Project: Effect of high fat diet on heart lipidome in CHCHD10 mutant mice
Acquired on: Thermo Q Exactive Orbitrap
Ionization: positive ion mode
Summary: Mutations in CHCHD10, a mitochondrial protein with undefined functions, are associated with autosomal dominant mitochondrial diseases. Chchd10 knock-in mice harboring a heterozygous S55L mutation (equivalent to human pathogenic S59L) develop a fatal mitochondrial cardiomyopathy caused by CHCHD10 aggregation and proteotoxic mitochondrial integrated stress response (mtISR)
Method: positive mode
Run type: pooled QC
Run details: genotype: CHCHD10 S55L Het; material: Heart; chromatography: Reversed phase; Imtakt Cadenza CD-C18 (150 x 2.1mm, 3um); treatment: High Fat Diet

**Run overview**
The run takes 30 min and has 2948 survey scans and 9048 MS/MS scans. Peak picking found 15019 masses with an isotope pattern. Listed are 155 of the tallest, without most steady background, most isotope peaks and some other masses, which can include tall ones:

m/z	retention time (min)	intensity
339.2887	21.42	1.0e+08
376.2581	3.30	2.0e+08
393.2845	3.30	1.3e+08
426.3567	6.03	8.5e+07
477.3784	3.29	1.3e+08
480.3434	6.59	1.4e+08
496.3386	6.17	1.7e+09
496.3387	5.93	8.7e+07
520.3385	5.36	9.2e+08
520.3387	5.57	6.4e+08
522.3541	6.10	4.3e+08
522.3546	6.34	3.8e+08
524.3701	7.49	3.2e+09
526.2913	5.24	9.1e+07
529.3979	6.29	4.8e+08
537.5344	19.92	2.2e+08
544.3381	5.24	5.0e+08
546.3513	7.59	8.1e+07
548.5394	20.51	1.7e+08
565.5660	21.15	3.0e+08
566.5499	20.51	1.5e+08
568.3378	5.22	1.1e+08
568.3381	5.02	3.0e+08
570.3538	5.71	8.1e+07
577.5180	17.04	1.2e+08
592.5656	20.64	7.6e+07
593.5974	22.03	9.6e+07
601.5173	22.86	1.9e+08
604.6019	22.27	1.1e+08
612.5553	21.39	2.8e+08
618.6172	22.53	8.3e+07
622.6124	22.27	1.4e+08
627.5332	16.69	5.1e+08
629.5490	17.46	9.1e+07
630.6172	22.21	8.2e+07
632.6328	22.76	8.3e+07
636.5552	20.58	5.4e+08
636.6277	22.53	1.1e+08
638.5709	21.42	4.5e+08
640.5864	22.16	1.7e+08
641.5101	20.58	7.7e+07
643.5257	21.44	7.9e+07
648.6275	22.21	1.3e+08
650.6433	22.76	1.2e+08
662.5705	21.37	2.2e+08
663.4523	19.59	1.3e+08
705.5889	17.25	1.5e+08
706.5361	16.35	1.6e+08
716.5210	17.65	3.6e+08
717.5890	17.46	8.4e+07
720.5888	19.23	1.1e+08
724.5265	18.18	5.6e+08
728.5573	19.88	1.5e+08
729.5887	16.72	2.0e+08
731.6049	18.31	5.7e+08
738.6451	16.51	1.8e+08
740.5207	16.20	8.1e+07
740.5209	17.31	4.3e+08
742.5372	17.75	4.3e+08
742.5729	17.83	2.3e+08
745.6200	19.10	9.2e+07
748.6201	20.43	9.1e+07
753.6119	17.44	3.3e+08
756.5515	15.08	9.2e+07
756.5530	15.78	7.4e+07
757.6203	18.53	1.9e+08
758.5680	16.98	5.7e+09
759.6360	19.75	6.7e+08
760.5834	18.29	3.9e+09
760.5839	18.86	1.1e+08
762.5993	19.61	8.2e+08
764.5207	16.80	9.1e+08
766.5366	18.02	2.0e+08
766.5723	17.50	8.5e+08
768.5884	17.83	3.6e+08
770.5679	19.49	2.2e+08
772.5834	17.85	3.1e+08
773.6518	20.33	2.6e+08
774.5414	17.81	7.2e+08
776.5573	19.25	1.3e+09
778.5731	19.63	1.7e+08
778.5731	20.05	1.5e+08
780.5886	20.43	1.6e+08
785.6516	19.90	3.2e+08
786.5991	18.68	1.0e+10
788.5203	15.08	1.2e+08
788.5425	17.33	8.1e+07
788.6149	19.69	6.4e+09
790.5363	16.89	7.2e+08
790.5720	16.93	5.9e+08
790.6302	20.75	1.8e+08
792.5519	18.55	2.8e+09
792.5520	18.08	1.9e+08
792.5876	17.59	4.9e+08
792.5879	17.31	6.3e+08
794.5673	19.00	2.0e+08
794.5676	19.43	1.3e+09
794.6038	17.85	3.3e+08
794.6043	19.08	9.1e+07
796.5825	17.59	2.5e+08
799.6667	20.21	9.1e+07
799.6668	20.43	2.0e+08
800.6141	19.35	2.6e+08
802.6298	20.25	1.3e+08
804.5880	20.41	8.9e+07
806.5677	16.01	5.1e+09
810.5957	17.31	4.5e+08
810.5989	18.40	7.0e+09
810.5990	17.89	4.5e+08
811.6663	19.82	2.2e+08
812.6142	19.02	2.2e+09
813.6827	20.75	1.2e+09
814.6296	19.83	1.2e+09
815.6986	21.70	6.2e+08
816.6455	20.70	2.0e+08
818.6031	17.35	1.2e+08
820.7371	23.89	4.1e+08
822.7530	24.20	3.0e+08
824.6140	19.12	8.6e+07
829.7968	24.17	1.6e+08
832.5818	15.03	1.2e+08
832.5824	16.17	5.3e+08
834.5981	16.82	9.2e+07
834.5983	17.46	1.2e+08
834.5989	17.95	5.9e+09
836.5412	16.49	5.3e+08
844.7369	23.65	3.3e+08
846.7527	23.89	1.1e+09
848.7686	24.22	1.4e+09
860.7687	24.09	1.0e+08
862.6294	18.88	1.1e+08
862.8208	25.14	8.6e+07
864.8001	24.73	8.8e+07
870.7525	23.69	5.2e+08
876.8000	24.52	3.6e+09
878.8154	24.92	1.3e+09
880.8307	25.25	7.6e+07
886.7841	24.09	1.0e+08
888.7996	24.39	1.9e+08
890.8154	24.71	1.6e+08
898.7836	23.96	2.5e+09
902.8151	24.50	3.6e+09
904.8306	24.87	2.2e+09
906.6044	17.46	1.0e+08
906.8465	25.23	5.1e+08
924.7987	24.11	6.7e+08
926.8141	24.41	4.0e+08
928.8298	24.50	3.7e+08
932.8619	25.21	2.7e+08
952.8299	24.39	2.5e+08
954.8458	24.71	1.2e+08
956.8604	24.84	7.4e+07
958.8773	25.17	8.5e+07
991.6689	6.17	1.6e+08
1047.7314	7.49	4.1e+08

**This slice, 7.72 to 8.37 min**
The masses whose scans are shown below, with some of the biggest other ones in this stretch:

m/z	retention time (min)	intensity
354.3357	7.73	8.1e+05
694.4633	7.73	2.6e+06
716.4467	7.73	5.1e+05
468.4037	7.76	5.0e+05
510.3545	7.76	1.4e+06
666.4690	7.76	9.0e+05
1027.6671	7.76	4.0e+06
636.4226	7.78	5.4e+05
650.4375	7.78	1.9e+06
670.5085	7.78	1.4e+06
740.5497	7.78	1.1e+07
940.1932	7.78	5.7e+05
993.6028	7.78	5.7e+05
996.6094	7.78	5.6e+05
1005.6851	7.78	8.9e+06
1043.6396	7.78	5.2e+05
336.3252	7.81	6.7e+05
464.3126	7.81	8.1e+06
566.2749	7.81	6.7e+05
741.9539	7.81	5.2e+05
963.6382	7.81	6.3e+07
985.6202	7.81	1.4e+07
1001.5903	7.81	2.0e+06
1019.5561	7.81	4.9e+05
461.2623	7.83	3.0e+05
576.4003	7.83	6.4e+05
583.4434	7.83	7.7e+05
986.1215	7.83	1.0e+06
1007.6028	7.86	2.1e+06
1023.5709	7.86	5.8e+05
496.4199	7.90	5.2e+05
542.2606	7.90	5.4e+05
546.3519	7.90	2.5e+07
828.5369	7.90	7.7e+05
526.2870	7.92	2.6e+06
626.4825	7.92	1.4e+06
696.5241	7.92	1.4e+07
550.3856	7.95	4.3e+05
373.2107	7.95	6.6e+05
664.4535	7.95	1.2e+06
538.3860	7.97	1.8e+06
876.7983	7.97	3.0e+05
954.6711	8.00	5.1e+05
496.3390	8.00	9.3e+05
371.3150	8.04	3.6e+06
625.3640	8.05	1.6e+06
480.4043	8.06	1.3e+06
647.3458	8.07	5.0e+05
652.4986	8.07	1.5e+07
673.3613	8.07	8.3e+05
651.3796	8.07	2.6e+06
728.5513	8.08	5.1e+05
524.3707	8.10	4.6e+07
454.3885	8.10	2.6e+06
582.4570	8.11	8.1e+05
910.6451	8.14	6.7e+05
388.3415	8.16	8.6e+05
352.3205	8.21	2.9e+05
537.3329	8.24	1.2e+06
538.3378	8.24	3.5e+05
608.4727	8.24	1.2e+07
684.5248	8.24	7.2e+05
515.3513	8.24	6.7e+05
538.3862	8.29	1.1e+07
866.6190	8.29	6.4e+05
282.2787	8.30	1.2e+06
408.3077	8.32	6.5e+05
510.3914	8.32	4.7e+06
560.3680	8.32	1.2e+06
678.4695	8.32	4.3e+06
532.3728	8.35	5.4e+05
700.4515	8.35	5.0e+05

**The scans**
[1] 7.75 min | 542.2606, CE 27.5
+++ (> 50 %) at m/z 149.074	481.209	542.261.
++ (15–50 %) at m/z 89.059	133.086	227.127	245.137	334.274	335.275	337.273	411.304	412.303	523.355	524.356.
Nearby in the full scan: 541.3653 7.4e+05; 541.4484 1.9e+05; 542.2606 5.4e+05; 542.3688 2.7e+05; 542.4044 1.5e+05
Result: The ion is C23H47KNNaO7P+. This ion alone may not settle the call.

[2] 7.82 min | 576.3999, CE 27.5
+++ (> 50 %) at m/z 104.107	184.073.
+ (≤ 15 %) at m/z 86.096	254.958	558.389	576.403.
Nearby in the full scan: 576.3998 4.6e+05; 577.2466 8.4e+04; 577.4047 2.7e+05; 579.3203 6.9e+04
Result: Fragments are those of a lysophosphatidylcholine. Mass fits LPC 22:2, C30H58NO7P, as [M+H]+. Double-bond position and branching are not determined.
Peak formulas, by exact mass: 86.096: C5H12N+; 104.107: C5H14NO+; 558.389: C30H57NO6P+ (loss of H2O); 576.403: precursor

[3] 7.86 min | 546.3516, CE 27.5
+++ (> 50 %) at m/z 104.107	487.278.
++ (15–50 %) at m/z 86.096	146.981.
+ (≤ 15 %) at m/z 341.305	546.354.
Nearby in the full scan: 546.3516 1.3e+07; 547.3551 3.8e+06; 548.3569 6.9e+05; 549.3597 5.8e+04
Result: LPC 18:0, C26H54NO7P, [M+Na]+ (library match).
Peak formulas, by exact mass: 86.096: C5H12N+; 104.107: C5H14NO+; 146.981: C2H5NaO4P+; 341.305: C21H41O3+; 487.278: C23H45NaO7P+ (loss of C3H9N); 546.354: precursor

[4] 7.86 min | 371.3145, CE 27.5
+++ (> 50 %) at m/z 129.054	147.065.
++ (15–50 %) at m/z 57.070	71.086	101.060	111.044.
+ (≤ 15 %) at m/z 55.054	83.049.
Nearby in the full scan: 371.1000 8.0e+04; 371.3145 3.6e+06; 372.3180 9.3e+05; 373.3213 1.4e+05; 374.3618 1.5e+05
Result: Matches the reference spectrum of Di(2-ethylhexyl) adipate. Formula C22H42O4, ion [M+H]+, structure CCCCC(CC)COC(=O)CCCCC(=O)OCC(CC)CCCC.
Peak formulas, by exact mass: 55.054: C4H7+; 57.070: C4H9+ (piece *CCCC); 71.086: C5H11+; 101.060: C5H9O2+; 111.044: C6H7O2+; 129.054: C6H9O3+; 147.065: C6H11O4+

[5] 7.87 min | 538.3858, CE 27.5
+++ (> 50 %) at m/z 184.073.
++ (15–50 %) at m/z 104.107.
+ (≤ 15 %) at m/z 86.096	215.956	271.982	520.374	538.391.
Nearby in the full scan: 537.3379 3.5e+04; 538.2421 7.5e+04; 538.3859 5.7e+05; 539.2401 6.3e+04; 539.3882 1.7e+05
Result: LPC 19:0, C27H56NO7P, [M+H]+; lysophosphatidylcholine by its class-specific fragments.
Peak formulas, by exact mass: 86.096: C5H12N+; 104.107: C5H14NO+; 520.374: C27H55NO6P+ (loss of H2O); 538.391: precursor

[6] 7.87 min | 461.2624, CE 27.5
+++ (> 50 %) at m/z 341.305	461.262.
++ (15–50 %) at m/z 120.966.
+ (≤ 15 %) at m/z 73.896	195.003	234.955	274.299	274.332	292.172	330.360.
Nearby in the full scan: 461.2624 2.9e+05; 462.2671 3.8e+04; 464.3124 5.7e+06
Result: A weak lead: LPA 18:0, C21H43O7P, [M+Na]+.

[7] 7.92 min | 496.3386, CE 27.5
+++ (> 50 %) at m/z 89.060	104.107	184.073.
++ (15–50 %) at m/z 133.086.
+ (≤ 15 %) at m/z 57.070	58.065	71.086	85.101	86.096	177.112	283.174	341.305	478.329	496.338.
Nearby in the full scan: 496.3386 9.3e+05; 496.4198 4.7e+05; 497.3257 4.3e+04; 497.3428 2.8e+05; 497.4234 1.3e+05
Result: LPC 16:0, C24H50NO7P, [M+H]+; lysophosphatidylcholine by its class-specific fragments.
Peak formulas, by exact mass: 57.070: C4H9+; 58.065: C3H8N+; 71.086: C5H11+; 85.101: C6H13+; 86.096: C5H12N+; 104.107: C5H14NO+; 341.305: C21H41O3+; 478.329: C24H49NO6P+ (loss of H2O); 496.338: precursor

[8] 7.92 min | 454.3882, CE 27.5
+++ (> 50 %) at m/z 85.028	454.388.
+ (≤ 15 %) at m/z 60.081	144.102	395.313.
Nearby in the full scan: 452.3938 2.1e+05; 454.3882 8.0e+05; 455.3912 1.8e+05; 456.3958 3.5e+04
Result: acylcarnitine; CAR 20:1; C27H51NO4; [M+H]+.
Peak formulas, by exact mass: 60.081: C3H10N+; 85.028: C4H5O2+; 454.388: precursor

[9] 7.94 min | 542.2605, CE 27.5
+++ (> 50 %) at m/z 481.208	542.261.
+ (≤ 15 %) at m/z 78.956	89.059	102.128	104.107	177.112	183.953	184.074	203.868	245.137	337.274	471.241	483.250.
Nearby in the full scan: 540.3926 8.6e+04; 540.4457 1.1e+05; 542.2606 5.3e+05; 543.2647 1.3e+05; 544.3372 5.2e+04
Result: The ion is C23H47KNNaO7P+. This ion alone may not settle the call. Confidence 0.95.
Peak formulas, by exact mass: 89.059: C4H9O2+; 102.128: C6H16N+; 104.107: C5H14NO+; 177.112: C8H17O4+; 481.208: C21H40KNaO6P+ (loss of C2H7NO); 542.261: precursor

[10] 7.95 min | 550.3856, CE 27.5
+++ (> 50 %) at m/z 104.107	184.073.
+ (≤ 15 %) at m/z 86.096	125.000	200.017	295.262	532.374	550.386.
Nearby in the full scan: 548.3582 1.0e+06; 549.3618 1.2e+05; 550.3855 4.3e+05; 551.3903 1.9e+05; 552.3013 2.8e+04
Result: Level 3: LPC 20:1 | C28H56NO7P | [M+H]+.
Peak formulas, by exact mass: 86.096: C5H12N+; 104.107: C5H14NO+; 532.374: C28H55NO6P+ (loss of H2O); 550.386: precursor

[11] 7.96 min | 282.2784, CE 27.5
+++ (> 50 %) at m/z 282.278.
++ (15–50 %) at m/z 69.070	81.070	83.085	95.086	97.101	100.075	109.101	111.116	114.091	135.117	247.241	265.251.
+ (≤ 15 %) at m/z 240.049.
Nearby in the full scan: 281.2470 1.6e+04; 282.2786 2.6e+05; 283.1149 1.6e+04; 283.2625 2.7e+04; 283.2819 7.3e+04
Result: The ion is C18H36NO+. Confidence 1.00. Class: Fatty Acyls. Possibly formed in the source.
Peak formulas, by exact mass: 69.070: C5H9+; 81.070: C6H9+; 83.085: C6H11+; 95.086: C7H11+; 97.101: C7H13+; 100.075: C5H10NO+; 109.101: C8H13+; 111.116: C8H15+; 114.091: C6H12NO+; 135.117: C10H15+; 247.241: C18H31+ (loss of H2O + NH3); 265.251: C18H33O+ (loss of NH3); 282.278: precursor

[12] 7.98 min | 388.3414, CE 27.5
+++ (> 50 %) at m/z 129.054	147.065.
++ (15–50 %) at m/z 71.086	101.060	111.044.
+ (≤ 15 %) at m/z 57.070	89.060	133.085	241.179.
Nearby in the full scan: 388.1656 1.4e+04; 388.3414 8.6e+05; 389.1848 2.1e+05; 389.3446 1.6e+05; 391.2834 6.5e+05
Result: The ion is C22H46NO4+. Confidence 1.00.
Peak formulas, by exact mass: 57.070: C4H9+; 71.086: C5H11+; 101.060: C5H9O2+; 111.044: C6H7O2+; 129.054: C6H9O3+; 147.065: C6H11O4+

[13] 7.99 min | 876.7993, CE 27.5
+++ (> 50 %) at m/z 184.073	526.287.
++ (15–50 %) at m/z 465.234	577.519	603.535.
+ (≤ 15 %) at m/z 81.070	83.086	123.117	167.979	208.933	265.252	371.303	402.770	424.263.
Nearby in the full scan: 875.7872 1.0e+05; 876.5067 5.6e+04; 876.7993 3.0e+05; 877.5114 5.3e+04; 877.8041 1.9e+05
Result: [M+NH4]+ of TG 52:2, C55H102O6 (rule-based lipid annotation).
Peak formulas, by exact mass: 81.070: C6H9+; 83.086: C6H11+; 123.117: C9H15+; 265.252: C18H33O+; 577.519: C37H69O4+; 603.535: C39H71O4+

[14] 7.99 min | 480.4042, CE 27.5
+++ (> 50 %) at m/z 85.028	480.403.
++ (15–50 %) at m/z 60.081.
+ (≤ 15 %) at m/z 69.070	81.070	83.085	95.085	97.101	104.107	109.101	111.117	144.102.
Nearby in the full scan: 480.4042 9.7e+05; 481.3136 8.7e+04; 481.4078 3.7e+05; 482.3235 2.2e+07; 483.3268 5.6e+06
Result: The ion is C29H54NO4+. Confidence 1.00.
Peak formulas, by exact mass: 60.081: C3H10N+; 83.085: C6H11+; 85.028: C4H5O2+; 95.085: C7H11+; 104.107: C5H14NO+; 144.102: C7H14NO2+; 480.403: precursor

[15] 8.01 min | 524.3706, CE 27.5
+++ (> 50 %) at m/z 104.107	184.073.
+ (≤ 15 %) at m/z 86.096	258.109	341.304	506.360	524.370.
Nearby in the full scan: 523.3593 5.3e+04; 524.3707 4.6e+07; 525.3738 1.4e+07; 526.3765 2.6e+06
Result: lysophosphatidylcholine; LPC 18:0; C26H54NO7P; [M+H]+.
Peak formulas, by exact mass: 86.096: C5H12N+; 104.107: C5H14NO+; 506.360: C26H53NO6P+ (loss of H2O); 524.370: precursor

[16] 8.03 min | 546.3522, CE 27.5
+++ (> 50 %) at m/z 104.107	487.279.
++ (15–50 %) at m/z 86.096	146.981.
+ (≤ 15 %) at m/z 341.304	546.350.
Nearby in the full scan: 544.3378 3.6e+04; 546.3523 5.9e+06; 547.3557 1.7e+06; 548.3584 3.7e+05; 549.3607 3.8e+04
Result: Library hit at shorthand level: LPC 18:0 | C26H54NO7P | [M+Na]+.
Peak formulas, by exact mass: 86.096: C5H12N+; 104.107: C5H14NO+; 146.981: C2H5NaO4P+; 341.304: C21H41O3+; 487.279: C23H45NaO7P+ (loss of C3H9N); 546.350: precursor

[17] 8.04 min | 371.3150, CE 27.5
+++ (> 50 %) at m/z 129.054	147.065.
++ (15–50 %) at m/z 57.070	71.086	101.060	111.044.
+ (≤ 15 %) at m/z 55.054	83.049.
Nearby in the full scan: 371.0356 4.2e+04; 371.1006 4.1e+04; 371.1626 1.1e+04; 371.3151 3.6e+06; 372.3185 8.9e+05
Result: Level 2: Di(2-ethylhexyl) adipate | C22H42O4 | [M+H]+ | CCCCC(CC)COC(=O)CCCCC(=O)OCC(CC)CCCC.
Peak formulas, by exact mass: 55.054: C4H7+; 57.070: C4H9+ (piece *CCCC); 71.086: C5H11+; 101.060: C5H9O2+; 111.044: C6H7O2+; 129.054: C6H9O3+; 147.065: C6H11O4+

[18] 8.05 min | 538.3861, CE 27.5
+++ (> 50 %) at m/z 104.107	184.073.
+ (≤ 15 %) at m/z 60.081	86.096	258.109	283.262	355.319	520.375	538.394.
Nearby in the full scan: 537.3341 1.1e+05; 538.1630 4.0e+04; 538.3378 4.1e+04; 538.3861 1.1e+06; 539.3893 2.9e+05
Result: Lipid: LPC 19:0 (C27H56NO7P, [M+H]+).
Peak formulas, by exact mass: 86.096: C5H12N+; 104.107: C5H14NO+; 520.375: C27H55NO6P+ (loss of H2O)

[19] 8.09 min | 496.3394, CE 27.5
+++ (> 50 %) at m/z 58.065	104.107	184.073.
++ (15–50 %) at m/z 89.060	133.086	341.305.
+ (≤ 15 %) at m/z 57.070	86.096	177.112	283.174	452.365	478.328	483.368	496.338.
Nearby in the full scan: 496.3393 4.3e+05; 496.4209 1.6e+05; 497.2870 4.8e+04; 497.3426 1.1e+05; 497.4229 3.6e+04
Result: LPC 16:0, C24H50NO7P, [M+H]+; lysophosphatidylcholine by its class-specific fragments. Branching and the place of the chain on the backbone are not determined.
Peak formulas, by exact mass: 58.065: C3H8N+; 86.096: C5H12N+; 104.107: C5H14NO+; 341.305: C21H41O3+; 478.328: C24H49NO6P+ (loss of H2O); 496.338: precursor

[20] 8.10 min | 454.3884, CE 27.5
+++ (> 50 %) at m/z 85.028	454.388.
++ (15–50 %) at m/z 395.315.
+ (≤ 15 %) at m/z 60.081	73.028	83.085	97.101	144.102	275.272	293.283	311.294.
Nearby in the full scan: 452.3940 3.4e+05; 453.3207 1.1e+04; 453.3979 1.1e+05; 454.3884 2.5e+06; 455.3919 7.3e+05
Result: Fragments are those of a acylcarnitine. Mass fits CAR 20:1, C27H51NO4, as [M+H]+.
Peak formulas, by exact mass: 60.081: C3H10N+; 85.028: C4H5O2+; 293.283: C20H37O+; 311.294: C20H39O2+; 395.315: C24H43O4+ (loss of C3H9N); 454.388: precursor

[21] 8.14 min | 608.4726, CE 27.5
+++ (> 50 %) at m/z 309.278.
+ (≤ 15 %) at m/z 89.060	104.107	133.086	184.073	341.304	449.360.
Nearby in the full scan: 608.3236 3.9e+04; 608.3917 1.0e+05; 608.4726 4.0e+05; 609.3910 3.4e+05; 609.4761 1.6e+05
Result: C32H66NO9+; most likely C32H62O9 as [M+NH4]+. No structure assigned. Confidence 0.97.
Peak formulas, by exact mass: 309.278: C20H37O2+; 341.304: C21H41O3+
Possible structures for C32H62O9 [M+NH4]+ (probability): CCCCCCCCC=CCCCCCCCC(=O)OCCOCCOCCOCCOCCOCCOCCO (in silico) (21%); none of these (79%)

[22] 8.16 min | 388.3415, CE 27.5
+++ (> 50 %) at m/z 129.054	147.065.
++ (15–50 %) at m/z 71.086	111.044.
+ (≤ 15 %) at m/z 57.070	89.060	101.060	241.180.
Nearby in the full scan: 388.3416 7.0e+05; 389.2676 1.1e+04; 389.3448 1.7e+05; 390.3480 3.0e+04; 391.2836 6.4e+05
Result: The ion is C22H46NO4+. Confidence 1.00.
Peak formulas, by exact mass: 57.070: C4H9+; 71.086: C5H11+; 101.060: C5H9O2+; 111.044: C6H7O2+; 129.054: C6H9O3+; 147.065: C6H11O4+

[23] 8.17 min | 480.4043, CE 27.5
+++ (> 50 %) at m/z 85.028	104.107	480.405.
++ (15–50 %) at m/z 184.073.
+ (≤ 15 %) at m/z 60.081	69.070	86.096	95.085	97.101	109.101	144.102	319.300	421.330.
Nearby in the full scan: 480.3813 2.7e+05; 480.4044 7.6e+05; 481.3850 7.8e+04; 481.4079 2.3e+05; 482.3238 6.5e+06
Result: acylcarnitine; CAR 22:2; C29H53NO4; [M+H]+.
Peak formulas, by exact mass: 60.081: C3H10N+; 85.028: C4H5O2+; 97.101: C7H13+; 104.107: C5H14NO+; 109.101: C8H13+; 319.300: C22H39O+; 421.330: C26H45O4+ (loss of C3H9N); 480.405: precursor

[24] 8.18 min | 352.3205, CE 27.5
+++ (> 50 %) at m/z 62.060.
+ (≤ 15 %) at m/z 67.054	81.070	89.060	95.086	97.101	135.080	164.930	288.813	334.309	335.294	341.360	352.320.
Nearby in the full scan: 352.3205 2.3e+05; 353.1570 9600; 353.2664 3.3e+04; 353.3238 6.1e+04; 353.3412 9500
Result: Level 3: NAE 20:2 | C22H41NO2 | [M+H]+. The chain is known only by its carbons and double bonds.
Peak formulas, by exact mass: 62.060: C2H8NO+; 81.070: C6H9+; 95.086: C7H11+; 335.294: C22H39O2+ (loss of NH3); 352.320: precursor

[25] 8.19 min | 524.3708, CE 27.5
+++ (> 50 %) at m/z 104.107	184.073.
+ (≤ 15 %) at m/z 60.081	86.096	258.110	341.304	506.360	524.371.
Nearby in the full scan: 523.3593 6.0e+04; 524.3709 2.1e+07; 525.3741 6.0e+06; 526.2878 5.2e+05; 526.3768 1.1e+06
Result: LPC 18:0, C26H54NO7P, [M+H]+; lysophosphatidylcholine by its class-specific fragments.
Peak formulas, by exact mass: 86.096: C5H12N+; 104.107: C5H14NO+; 506.360: C26H53NO6P+ (loss of H2O); 524.371: precursor

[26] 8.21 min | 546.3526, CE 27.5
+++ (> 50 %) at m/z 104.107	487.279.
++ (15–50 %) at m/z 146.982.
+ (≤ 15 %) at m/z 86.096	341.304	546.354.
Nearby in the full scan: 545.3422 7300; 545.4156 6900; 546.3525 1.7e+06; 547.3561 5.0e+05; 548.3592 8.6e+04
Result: C26H54NO7P, seen as [M+Na]+: LPC 18:0.
Peak formulas, by exact mass: 86.096: C5H12N+; 104.107: C5H14NO+; 146.982: C2H5NaO4P+; 341.304: C21H41O3+; 487.279: C23H45NaO7P+ (loss of C3H9N); 546.354: precursor

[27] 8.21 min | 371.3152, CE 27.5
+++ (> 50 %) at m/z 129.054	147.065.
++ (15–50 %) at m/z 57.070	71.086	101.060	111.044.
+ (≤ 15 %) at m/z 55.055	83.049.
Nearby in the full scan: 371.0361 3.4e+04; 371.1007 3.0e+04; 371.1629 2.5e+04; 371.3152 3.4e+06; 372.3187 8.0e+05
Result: C22H42O4, seen as [M+H]+. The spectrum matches Di(2-ethylhexyl) adipate, CCCCC(CC)COC(=O)CCCCC(=O)OCC(CC)CCCC (MSI level 2).
Peak formulas, by exact mass: 55.055: C4H7+; 57.070: C4H9+ (piece *CCCC); 71.086: C5H11+; 101.060: C5H9O2+; 111.044: C6H7O2+; 129.054: C6H9O3+; 147.065: C6H11O4+

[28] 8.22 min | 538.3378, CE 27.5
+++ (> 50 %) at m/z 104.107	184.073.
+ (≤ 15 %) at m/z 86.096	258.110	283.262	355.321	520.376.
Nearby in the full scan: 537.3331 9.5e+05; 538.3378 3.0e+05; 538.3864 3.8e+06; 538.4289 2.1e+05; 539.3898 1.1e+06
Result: Low-mass fragments fit 104.107 C5H14NO+, 86.096 C5H12N+. Commonly read as 104.107 (choline), though other structures fit. The spectrum may be mixed.

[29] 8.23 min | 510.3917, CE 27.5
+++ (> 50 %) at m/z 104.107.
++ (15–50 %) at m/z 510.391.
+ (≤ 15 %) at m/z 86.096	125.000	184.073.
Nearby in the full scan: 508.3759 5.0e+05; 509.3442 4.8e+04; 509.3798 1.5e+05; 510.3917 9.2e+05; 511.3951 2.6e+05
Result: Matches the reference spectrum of LPC O-18:0: C26H56NO6P, ion [M+H]+. The spectrum gives chain length, not branching or attachment site.
Peak formulas, by exact mass: 86.096: C5H12N+; 104.107: C5H14NO+; 125.000: C2H6O4P+; 510.391: precursor

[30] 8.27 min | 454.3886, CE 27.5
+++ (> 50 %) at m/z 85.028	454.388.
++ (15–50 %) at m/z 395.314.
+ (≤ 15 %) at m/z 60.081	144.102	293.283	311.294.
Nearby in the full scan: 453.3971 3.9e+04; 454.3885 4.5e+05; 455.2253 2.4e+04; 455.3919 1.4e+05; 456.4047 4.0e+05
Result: CAR 20:1, C27H51NO4, [M+H]+; acylcarnitine by its class-specific fragments.
Peak formulas, by exact mass: 60.081: C3H10N+; 85.028: C4H5O2+; 293.283: C20H37O+; 311.294: C20H39O2+; 395.314: C24H43O4+ (loss of C3H9N); 454.388: precursor

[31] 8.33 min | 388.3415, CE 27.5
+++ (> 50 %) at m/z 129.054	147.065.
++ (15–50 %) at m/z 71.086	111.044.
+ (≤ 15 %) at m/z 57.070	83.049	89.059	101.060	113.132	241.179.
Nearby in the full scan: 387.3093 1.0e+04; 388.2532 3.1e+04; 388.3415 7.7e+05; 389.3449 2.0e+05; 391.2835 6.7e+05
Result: The ion is C22H46NO4+. Confidence 1.00.
Peak formulas, by exact mass: 57.070: C4H9+; 71.086: C5H11+; 101.060: C5H9O2+; 111.044: C6H7O2+; 129.054: C6H9O3+; 147.065: C6H11O4+

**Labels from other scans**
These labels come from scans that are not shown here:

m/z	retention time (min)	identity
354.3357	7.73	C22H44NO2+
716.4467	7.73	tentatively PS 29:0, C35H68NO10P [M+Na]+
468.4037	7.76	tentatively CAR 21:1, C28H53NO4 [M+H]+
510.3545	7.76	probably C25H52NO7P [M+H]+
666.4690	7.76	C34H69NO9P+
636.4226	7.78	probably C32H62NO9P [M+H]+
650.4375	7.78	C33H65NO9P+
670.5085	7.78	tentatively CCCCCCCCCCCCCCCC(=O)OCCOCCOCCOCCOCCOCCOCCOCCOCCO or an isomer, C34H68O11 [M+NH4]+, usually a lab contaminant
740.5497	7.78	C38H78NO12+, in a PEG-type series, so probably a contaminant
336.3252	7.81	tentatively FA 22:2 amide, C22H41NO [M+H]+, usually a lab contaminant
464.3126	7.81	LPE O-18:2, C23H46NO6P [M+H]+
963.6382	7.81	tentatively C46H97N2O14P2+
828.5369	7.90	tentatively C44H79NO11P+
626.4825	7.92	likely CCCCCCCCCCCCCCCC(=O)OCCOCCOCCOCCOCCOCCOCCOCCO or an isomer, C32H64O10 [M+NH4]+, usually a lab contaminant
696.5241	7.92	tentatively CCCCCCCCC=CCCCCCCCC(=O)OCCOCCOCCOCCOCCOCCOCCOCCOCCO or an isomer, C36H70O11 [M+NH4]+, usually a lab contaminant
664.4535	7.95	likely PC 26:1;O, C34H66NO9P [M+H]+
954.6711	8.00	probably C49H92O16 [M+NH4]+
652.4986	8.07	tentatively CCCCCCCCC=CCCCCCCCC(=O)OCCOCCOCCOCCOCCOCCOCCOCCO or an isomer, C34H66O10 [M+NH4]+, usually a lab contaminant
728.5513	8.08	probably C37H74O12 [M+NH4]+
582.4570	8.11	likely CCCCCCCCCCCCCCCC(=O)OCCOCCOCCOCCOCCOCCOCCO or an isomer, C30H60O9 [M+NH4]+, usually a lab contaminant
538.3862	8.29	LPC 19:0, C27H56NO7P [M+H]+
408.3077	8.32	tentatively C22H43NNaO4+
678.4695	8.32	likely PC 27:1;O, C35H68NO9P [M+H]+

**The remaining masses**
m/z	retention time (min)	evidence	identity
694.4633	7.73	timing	probably [M+H]+ of the molecule that gives 716.4467 (tentatively PS 29:0)
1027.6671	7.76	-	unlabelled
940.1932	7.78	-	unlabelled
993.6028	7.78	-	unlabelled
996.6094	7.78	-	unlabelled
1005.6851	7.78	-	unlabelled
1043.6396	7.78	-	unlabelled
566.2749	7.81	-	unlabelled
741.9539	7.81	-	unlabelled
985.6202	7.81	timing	probably [M+Na]+ of the molecule that gives 963.6382 (tentatively C46H96N2O14P2)
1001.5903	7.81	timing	probably [M+K]+ of the molecule that gives 963.6382 (tentatively C46H96N2O14P2)
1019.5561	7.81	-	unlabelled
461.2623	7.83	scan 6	tentatively LPA 18:0, C21H43O7P [M+Na]+
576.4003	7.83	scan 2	LPC 22:2, C30H58NO7P [M+H]+
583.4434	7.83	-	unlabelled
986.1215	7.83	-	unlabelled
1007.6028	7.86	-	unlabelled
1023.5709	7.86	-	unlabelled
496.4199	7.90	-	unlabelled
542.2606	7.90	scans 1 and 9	probably C23H47KNNaO7P+
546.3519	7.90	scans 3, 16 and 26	putatively LPC 18:0, C26H54NO7P [M+Na]+
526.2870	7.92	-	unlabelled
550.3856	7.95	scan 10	LPC 20:1, C28H56NO7P [M+H]+
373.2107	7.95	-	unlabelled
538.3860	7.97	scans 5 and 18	LPC 19:0, C27H56NO7P [M+H]+
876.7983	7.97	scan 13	TG 52:2, C55H102O6 [M+NH4]+
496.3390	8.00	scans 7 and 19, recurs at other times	LPC 16:0, C24H50NO7P [M+H]+ (perhaps background, or a peak's tail)
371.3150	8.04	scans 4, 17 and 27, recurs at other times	putatively Di(2-ethylhexyl) adipate, C22H42O4 [M+H]+, usually a lab contaminant (perhaps background, or a peak's tail)
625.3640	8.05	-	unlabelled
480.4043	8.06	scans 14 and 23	CAR 22:2, C29H53NO4 [M+H]+
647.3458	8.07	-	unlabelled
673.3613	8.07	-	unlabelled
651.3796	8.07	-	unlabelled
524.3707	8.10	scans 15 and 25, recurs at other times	LPC 18:0, C26H54NO7P [M+H]+ (perhaps background, or a peak's tail)
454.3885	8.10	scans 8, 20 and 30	CAR 20:1, C27H51NO4 [M+H]+
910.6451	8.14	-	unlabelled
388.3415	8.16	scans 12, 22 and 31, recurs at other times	C22H46NO4+ (perhaps background, or a peak's tail)
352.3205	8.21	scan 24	NAE 20:2, C22H41NO2 [M+H]+
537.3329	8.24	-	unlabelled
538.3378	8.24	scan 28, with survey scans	probably an isotope peak of 537.3329
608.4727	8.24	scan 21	probably C32H62O9 [M+NH4]+, in a PEG-type series, so probably a contaminant
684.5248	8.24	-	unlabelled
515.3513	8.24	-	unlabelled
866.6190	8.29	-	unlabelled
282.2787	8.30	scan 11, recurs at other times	C18H36NO+ (perhaps background, or a peak's tail)
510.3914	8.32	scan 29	putatively LPC O-18:0, C26H56NO6P [M+H]+
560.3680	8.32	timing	probably [M+Na]+ of the molecule that gives 538.3862 (LPC 19:0)
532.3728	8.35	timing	probably [M+Na]+ of the molecule that gives 510.3914 (putatively LPC O-18:0)
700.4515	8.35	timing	probably [M+Na]+ of the molecule that gives 678.4695 (likely PC 27:1;O)

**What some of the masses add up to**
- At 7.73 min, 2 masses probably come from one molecule, tentatively PS 29:0 (C35H68NO10P): 716.4467 [M+Na]+ and 694.4633 [M+H]+.
- At 7.81 min, 3 masses probably come from one molecule, C46H96N2O14P2: 963.6382 [M+H]+, 985.6202 [M+Na]+ and 1001.5903 [M+K]+.
- At 8.29 min, 2 masses probably come from one molecule, LPC 19:0 (C27H56NO7P): 538.3862 [M+H]+ and 560.3680 [M+Na]+.
- At 8.32 min, 2 masses probably come from one molecule, putatively LPC O-18:0 (C26H56NO6P): 510.3914 [M+H]+ and 532.3728 [M+Na]+.
- At 8.32 min, 2 masses probably come from one molecule, likely PC 27:1;O (C35H68NO9P): 678.4695 [M+H]+ and 700.4515 [M+Na]+.